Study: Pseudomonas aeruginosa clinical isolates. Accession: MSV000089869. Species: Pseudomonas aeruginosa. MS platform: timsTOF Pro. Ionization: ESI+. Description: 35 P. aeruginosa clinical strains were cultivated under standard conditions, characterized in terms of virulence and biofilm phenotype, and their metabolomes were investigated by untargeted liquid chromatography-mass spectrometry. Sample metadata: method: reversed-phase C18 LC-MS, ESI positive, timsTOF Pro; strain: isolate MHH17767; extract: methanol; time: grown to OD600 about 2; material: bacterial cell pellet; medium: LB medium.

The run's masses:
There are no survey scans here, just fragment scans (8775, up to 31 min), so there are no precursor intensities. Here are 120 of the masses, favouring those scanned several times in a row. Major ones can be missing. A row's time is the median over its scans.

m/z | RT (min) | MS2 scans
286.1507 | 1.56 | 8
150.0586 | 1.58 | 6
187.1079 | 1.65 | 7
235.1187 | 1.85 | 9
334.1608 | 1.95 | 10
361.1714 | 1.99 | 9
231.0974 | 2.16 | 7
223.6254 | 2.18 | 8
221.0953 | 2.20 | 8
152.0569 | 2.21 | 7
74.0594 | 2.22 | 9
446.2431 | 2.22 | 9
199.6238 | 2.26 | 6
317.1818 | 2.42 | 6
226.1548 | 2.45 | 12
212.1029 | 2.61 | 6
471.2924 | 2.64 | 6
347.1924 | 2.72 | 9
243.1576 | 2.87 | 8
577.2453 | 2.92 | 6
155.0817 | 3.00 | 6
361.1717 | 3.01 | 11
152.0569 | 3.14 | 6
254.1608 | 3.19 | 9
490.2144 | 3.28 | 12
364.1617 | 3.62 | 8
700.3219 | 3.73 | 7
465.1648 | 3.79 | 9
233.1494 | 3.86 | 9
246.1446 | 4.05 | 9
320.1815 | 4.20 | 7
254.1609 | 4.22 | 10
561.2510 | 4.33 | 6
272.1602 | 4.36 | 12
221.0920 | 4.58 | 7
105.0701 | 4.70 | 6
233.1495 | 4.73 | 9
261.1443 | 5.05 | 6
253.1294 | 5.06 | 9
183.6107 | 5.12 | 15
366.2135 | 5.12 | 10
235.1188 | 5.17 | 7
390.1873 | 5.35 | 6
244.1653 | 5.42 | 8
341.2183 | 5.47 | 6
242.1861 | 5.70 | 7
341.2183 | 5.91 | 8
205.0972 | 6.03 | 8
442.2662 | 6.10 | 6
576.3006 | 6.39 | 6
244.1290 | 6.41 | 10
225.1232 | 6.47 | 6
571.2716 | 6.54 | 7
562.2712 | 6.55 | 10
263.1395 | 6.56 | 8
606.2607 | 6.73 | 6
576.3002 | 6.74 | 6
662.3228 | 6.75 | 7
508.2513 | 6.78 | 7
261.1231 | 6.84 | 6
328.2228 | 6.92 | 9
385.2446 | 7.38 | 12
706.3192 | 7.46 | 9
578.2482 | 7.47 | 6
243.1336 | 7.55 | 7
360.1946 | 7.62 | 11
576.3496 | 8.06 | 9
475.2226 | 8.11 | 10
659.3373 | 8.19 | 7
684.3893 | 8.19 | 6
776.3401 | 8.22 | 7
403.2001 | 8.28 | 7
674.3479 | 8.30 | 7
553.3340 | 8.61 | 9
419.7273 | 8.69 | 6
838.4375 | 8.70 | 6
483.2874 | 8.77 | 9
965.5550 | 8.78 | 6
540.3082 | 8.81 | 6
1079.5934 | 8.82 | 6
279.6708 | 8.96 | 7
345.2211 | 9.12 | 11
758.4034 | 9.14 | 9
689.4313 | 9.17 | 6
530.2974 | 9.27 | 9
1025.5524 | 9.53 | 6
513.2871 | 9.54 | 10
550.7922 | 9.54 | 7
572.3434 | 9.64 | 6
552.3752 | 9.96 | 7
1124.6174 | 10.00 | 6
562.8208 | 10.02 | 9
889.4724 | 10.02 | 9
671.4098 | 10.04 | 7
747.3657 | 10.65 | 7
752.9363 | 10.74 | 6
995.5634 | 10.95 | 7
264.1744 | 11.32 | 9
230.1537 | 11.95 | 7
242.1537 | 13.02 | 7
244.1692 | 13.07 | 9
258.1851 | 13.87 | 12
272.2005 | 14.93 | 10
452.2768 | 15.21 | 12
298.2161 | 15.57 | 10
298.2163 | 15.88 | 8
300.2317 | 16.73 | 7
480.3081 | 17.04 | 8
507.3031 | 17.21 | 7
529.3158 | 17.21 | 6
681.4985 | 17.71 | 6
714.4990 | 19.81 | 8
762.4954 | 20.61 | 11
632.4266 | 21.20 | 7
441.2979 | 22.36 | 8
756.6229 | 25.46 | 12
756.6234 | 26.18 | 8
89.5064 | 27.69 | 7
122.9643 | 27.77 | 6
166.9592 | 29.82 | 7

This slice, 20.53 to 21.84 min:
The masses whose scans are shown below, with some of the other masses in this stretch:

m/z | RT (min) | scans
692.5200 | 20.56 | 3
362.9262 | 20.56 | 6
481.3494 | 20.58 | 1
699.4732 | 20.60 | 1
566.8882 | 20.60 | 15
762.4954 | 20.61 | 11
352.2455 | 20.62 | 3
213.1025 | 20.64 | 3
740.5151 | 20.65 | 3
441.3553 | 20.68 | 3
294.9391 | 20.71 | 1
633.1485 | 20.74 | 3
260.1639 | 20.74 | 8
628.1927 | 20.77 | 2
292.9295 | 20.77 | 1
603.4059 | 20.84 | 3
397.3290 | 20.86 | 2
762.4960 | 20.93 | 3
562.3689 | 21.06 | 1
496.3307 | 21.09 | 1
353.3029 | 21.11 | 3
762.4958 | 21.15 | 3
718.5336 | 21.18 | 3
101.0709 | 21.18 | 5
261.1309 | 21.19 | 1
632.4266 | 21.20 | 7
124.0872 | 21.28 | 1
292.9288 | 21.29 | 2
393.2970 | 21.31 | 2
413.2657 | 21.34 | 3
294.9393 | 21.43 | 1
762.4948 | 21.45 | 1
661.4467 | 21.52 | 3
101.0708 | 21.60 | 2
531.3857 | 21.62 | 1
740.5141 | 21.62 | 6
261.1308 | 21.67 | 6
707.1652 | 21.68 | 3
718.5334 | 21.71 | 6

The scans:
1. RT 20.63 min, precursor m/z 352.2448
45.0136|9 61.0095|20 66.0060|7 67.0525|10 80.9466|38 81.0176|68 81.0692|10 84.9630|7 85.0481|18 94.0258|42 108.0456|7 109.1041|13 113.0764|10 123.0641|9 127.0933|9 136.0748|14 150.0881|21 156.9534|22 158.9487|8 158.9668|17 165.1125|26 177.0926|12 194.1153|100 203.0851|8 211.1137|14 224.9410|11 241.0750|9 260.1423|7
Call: C18H35NNaO4+; most likely C18H35NO4 as [M+Na]+. No structure assigned. A better scan would help confirm this. (p = 0.71).
Chance of each structure for C18H35NO4 [M+Na]+:
- 0.11 CCCCCCCCC1OOC(CCCCCCCC(N)=O)O1 (in silico)
- 0.89 something else
Peaks:
- 81.0692 C6H9+
- 94.0258 C3H5NNaO+
- 136.0748 C8H10NO+
- 150.0881 C7H13NNaO+
- 165.1125 C7H17O4+ (C11H18NNa lost)
- 194.1153 C9H17NNaO2+ (C9H18O2 lost)

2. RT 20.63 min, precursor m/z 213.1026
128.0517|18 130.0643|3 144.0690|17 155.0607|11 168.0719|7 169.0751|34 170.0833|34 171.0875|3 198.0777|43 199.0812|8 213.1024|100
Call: The ion is C13H13N2O+. A better scan would help confirm this.

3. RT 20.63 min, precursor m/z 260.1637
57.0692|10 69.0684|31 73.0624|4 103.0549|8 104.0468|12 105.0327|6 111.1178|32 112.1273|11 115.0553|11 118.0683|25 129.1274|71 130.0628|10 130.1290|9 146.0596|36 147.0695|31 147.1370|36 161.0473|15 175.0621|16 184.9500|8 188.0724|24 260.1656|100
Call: [M+H]+ of C16H21NO2; best candidate, uncertain: 2-heptyl-3-hydroxy-4(1H)-Quinolone, CCCCCCCc1nc2ccccc2c(O)c1O. A better scan would help confirm this. (p = 0.62).
Chance of each structure for C16H21NO2 [M+H]+:
- 0.62 2-heptyl-3-hydroxy-4(1H)-Quinolone, CCCCCCCc1nc2ccccc2c(O)c1O
- 0.38 something else
Peaks:
- 57.0692 C4H9+
- 103.0549 C8H7+ (C8H15NO2 lost)
- 105.0327 C7H5O+ (C9H17NO lost)
- 111.1178 C8H15+ (C8H7NO2 lost)
- 115.0553 C9H7+ (C7H15NO2 lost)
- 129.1274 C8H17O+ (C8H5NO lost)
- 146.0596 C9H8NO+ (C7H14O lost)
- 161.0473 C9H7NO2+•
- 175.0621 C10H9NO2+•
- 260.1656 C16H22NO2+ precursor

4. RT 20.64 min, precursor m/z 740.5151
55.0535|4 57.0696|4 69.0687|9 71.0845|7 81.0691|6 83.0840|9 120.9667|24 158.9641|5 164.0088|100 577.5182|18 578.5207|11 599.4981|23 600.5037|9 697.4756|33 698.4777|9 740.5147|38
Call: Precursor loses C2H8NO4P to 599.4981. Fragments with one fitting formula: 81.0691 C6H9+.

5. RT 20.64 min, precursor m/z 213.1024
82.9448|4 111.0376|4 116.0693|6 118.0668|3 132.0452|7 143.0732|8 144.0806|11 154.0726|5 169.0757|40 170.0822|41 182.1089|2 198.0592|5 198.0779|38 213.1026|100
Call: Likely Harmine, COc1ccc2c(c1)[nH]c1c(C)nccc12 (C13H12N2O, [M+H]+). (p = 0.84). Class: Harmala alkaloids.
Chance of each structure for C13H12N2O [M+H]+:
- 0.84 Harmine, COc1ccc2c(c1)[nH]c1c(C)nccc12
- 0.16 something else
Peaks:
- 132.0452 C8H6NO+ (C5H7N lost)
- 143.0732 C10H9N+•
- 144.0806 C10H10N+ (C3H3NO lost)
- 169.0757 C11H9N2+ (C2H4O lost)
- 198.0779 C12H10N2O+•
- 213.1026 C13H13N2O+ precursor

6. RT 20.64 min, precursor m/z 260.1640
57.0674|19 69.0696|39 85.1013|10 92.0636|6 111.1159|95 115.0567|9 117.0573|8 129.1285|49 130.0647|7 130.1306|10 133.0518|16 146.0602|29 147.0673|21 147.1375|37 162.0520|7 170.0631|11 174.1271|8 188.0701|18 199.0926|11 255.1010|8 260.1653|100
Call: The ion is C16H22NO2+. A better scan would help confirm this.

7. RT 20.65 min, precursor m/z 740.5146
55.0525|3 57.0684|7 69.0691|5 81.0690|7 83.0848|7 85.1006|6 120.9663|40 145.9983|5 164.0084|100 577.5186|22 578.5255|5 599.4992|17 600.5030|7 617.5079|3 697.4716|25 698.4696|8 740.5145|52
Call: Precursor loses C2H8NO4P to 599.4992. Fragments with one fitting formula: 85.1006 C6H13+, 83.0848 C6H11+, 81.0690 C6H9+, 69.0691 C5H9+.

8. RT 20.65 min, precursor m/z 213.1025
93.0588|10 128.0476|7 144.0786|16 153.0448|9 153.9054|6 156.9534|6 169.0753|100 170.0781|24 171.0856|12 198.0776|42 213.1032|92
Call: The ion is C13H13N2O+. A better scan would help confirm this.

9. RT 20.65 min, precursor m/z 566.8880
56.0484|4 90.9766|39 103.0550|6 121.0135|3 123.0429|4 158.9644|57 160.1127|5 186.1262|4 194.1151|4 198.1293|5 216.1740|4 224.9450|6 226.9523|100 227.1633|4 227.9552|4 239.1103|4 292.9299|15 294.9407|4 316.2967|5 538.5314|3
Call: Likely salt cluster ion. (p = 0.80)

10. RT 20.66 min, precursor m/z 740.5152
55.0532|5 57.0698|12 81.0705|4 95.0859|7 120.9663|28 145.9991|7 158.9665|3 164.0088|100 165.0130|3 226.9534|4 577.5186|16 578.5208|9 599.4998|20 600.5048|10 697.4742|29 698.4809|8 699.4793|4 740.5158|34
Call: Precursor loses C2H8NO4P to 599.4998. Fragments with one fitting formula: 95.0859 C7H11+, 57.0698 C4H9+.

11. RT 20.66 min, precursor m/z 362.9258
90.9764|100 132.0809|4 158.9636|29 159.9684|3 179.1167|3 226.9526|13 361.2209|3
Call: Likely salt cluster ion. (p = 0.80)

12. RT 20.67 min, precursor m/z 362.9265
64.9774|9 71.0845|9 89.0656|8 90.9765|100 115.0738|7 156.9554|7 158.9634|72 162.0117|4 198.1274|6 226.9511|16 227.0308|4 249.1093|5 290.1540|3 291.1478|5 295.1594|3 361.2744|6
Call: Likely salt cluster ion. (p = 0.94)

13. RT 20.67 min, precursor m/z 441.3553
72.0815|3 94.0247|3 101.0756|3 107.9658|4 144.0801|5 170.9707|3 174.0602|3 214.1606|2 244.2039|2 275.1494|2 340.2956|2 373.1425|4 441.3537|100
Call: Best ion formula, uncertain: C24H50NaO5+. This ion alone may not settle the call.

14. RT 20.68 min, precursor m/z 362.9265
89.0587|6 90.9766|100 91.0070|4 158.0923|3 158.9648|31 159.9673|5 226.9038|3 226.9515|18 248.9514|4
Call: Likely salt cluster ion. (p = 0.94)

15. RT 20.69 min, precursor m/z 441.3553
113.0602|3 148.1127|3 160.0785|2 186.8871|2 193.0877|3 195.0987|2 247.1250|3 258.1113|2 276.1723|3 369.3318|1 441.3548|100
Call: Best ion formula, uncertain: C24H50NaO5+. This ion alone may not settle the call.

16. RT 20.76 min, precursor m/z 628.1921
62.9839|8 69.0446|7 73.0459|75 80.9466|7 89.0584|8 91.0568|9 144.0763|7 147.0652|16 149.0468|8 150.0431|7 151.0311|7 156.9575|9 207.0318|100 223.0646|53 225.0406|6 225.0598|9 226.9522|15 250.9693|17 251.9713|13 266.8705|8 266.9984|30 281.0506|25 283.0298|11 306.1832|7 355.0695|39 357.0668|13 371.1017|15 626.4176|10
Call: Fragments with one fitting formula: 144.0763 C5H10N3O2+, 69.0446 C3H5N2+.

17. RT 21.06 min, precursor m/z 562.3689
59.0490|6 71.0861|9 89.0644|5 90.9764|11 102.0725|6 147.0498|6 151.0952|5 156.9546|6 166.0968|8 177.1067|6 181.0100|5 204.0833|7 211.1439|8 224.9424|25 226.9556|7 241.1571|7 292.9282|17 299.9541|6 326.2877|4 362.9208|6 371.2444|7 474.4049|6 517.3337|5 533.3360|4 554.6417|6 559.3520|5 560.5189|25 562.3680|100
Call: Fragments with one fitting formula: 166.0968 C8H12N3O+, 71.0861 C5H11+, 59.0490 C3H7O+.

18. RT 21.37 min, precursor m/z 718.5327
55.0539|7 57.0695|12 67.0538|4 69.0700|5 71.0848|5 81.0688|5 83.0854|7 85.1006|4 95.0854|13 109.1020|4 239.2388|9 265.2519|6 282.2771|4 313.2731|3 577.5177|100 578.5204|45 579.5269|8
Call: Tentative: PE 34:1 (C39H76NO8P, [M+H]+). Compound class: phosphatidylethanolamine.
Peaks:
- 57.0695 C4H9+
- 69.0700 C5H9+
- 71.0848 C5H11+
- 83.0854 C6H11+
- 95.0854 C7H11+
- 109.1020 C8H13+
- 265.2519 C18H33O+
- 313.2731 C19H37O3+
- 577.5177 C37H69O4+ (C2H8NO4P lost)

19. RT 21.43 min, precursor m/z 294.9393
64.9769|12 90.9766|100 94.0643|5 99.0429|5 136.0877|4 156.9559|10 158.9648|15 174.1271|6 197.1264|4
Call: Likely salt cluster ion. (p = 0.97)

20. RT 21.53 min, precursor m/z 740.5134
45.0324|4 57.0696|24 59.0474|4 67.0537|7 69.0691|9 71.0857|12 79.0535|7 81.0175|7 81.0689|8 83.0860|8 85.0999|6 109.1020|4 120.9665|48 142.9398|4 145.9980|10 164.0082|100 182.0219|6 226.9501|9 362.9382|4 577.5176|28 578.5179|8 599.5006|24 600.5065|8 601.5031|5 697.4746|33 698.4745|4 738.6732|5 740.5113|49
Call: Fragments with one fitting formula: 83.0860 C6H11+, 79.0535 C6H7+, 71.0857 C5H11+, 69.0691 C5H9+, 67.0537 C5H7+, 57.0696 C4H9+.

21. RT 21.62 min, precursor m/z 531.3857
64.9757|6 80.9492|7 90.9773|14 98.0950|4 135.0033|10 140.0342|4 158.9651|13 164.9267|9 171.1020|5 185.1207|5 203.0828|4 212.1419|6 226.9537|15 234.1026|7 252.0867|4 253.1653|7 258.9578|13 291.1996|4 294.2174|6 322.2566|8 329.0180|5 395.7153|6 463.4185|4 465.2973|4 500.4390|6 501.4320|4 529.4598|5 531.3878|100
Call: Fragments with one fitting formula: 171.1020 C9H15O3+, 140.0342 C6H6NO3+.

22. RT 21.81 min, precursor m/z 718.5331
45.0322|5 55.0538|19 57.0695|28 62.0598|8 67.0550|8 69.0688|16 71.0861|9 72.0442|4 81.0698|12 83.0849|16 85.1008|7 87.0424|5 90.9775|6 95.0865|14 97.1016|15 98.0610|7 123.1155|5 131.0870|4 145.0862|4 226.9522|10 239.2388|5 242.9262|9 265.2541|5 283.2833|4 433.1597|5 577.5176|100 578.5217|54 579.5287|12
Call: Best ion formula, uncertain: C39H77NO8P+. (p = 0.88). Class: Glycerophospholipids. A better scan would help confirm this.
Peaks:
- 55.0538 C4H7+
- 57.0695 C4H9+
- 62.0598 C2H8NO+
- 67.0550 C5H7+
- 71.0861 C5H11+
- 72.0442 C3H6NO+
- 81.0698 C6H9+
- 83.0849 C6H11+
- 85.1008 C6H13+
- 95.0865 C7H11+
- 97.1016 C7H13+
- 98.0610 C5H8NO+
- 145.0862 C7H13O3+
- 265.2541 C18H33O+
- 577.5176 C37H69O4+ (C2H8NO4P lost)

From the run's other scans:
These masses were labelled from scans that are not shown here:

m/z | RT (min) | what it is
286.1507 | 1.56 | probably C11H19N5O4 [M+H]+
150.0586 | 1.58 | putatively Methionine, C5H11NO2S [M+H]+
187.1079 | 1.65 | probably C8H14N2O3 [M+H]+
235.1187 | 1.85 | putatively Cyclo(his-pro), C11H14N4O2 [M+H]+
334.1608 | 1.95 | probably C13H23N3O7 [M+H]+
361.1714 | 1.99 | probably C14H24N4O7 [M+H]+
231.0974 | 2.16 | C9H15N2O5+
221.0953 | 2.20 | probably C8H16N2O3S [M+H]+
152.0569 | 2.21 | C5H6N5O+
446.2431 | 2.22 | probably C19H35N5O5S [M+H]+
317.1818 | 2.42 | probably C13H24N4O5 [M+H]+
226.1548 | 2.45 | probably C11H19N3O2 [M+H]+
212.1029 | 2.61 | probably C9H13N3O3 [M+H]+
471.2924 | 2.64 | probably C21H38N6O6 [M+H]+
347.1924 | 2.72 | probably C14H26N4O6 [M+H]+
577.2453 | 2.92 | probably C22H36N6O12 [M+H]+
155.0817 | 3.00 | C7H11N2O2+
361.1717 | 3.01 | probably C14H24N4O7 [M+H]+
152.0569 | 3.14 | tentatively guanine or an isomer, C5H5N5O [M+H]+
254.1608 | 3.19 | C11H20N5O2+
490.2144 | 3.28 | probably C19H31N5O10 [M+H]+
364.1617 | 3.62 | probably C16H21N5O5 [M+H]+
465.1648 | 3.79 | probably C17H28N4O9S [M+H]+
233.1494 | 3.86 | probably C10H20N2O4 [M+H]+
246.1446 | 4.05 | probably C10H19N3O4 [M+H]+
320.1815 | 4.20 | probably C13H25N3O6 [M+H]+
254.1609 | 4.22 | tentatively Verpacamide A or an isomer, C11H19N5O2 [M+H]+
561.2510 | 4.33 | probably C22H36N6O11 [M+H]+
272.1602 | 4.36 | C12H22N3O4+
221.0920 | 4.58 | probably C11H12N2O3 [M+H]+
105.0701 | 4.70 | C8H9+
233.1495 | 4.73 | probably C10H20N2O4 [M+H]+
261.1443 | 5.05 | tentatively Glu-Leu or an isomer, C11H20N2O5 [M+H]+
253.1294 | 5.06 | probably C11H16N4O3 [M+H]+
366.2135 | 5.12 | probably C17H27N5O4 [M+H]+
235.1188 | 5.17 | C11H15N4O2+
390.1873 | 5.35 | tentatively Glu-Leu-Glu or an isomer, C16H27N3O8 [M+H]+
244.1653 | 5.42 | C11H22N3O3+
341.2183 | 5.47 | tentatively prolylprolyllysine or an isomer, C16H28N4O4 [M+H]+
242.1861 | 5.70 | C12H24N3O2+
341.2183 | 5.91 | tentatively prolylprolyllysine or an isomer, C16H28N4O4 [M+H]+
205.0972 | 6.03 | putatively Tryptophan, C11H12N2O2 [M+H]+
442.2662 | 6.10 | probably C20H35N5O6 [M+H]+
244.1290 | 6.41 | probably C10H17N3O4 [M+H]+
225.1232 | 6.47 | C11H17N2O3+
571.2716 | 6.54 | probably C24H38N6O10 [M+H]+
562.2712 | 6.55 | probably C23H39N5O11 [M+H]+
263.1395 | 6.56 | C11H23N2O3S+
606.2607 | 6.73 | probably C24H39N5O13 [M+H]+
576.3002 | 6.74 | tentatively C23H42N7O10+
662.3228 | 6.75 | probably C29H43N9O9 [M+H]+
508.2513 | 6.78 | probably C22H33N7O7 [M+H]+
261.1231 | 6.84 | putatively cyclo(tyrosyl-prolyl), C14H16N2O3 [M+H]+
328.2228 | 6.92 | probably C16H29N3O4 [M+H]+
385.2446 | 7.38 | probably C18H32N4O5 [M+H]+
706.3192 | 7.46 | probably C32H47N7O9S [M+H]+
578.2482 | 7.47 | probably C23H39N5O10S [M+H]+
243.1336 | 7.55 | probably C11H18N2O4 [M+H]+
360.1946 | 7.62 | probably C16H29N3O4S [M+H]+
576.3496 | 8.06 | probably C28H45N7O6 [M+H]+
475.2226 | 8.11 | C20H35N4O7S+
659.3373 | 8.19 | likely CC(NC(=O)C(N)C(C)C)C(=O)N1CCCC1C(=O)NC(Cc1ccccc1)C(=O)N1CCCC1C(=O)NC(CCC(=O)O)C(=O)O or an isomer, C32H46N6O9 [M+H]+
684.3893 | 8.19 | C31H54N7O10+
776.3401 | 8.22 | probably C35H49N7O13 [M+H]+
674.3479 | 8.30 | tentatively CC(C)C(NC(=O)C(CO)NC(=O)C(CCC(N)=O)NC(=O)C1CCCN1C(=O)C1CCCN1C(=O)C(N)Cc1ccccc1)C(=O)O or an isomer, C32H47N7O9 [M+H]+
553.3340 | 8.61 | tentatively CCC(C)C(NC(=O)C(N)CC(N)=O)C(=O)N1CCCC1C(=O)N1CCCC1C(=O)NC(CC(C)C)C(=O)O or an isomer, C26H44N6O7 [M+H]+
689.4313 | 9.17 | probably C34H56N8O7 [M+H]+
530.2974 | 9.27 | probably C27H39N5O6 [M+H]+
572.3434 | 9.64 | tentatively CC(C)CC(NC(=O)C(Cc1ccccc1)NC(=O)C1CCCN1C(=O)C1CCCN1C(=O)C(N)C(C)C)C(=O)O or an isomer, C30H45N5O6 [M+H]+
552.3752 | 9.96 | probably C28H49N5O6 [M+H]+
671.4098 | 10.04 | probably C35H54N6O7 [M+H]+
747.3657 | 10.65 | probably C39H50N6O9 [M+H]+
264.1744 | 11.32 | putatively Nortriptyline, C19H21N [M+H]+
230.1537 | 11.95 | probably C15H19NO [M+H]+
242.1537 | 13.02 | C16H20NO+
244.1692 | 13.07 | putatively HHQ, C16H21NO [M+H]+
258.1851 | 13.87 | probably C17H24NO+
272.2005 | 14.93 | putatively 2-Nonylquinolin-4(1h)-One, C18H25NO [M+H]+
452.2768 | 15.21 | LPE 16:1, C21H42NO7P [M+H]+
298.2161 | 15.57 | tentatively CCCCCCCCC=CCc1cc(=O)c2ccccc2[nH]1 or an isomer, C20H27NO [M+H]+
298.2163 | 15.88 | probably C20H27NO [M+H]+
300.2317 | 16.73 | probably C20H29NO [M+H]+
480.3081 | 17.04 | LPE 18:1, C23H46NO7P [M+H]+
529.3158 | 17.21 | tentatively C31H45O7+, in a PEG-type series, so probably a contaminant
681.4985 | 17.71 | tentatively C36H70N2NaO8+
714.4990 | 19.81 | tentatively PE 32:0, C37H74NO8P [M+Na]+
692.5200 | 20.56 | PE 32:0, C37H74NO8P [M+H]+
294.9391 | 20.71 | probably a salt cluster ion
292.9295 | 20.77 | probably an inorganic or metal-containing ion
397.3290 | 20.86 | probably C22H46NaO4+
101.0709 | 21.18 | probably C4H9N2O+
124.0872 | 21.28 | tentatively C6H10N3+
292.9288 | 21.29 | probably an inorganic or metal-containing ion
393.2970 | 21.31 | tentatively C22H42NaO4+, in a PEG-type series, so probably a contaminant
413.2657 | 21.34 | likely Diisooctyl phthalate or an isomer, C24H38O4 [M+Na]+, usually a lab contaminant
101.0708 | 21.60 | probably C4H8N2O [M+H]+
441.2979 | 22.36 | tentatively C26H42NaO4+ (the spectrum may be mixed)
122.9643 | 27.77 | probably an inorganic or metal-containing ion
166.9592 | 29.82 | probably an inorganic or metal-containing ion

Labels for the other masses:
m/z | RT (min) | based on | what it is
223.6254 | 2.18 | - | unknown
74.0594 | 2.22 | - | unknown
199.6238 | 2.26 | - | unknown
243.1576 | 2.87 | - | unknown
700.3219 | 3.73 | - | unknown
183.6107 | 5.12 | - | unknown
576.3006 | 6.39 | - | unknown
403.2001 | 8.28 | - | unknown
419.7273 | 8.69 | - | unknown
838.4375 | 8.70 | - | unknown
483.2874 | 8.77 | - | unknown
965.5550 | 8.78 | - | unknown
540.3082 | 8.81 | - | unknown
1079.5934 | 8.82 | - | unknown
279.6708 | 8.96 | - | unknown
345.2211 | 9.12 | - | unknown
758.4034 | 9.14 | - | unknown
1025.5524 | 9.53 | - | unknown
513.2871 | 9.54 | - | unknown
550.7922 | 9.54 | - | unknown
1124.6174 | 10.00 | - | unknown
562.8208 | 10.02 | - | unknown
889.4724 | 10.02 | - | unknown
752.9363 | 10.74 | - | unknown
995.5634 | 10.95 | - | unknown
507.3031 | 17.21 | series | probably a PEG-type polymer or detergent, in a series 44.026 Da apart in neutral mass
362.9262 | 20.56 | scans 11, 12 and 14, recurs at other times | probably a salt cluster ion (perhaps background, or a peak's tail)
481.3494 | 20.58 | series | probably a PEG-type polymer or detergent, in a series 44.026 Da apart in neutral mass
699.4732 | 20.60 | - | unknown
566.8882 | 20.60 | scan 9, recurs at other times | probably a salt cluster ion (perhaps background, or a peak's tail)
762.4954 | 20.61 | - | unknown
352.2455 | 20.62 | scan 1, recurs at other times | probably C18H35NO4 [M+Na]+ (perhaps background, or a peak's tail)
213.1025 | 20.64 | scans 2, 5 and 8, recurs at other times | likely Harmine, C13H12N2O [M+H]+ (perhaps background, or a peak's tail)
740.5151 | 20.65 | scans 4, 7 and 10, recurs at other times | unknown (perhaps background, or a peak's tail)
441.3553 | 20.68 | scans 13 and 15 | tentatively C24H50NaO5+
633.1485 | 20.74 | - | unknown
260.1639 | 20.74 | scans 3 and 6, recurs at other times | tentatively 2-heptyl-3-hydroxy-4(1H)-Quinolone, C16H21NO2 [M+H]+ (perhaps background, or a peak's tail)
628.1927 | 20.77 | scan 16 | unknown
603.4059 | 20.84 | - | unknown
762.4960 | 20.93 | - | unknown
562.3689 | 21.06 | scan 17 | unknown
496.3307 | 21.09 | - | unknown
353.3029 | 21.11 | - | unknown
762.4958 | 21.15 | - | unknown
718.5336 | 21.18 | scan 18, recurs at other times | tentatively PE 34:1 or an isomer, C39H76NO8P [M+H]+ (perhaps background, or a peak's tail)
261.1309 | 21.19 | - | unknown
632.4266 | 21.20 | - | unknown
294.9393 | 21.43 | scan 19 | probably a salt cluster ion
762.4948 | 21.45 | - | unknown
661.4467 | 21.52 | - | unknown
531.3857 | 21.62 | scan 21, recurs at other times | unknown (perhaps background, or a peak's tail)
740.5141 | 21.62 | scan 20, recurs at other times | unknown (perhaps background, or a peak's tail)
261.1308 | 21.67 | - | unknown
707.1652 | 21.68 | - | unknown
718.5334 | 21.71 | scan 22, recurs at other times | tentatively C39H77NO8P+ (perhaps background, or a peak's tail)
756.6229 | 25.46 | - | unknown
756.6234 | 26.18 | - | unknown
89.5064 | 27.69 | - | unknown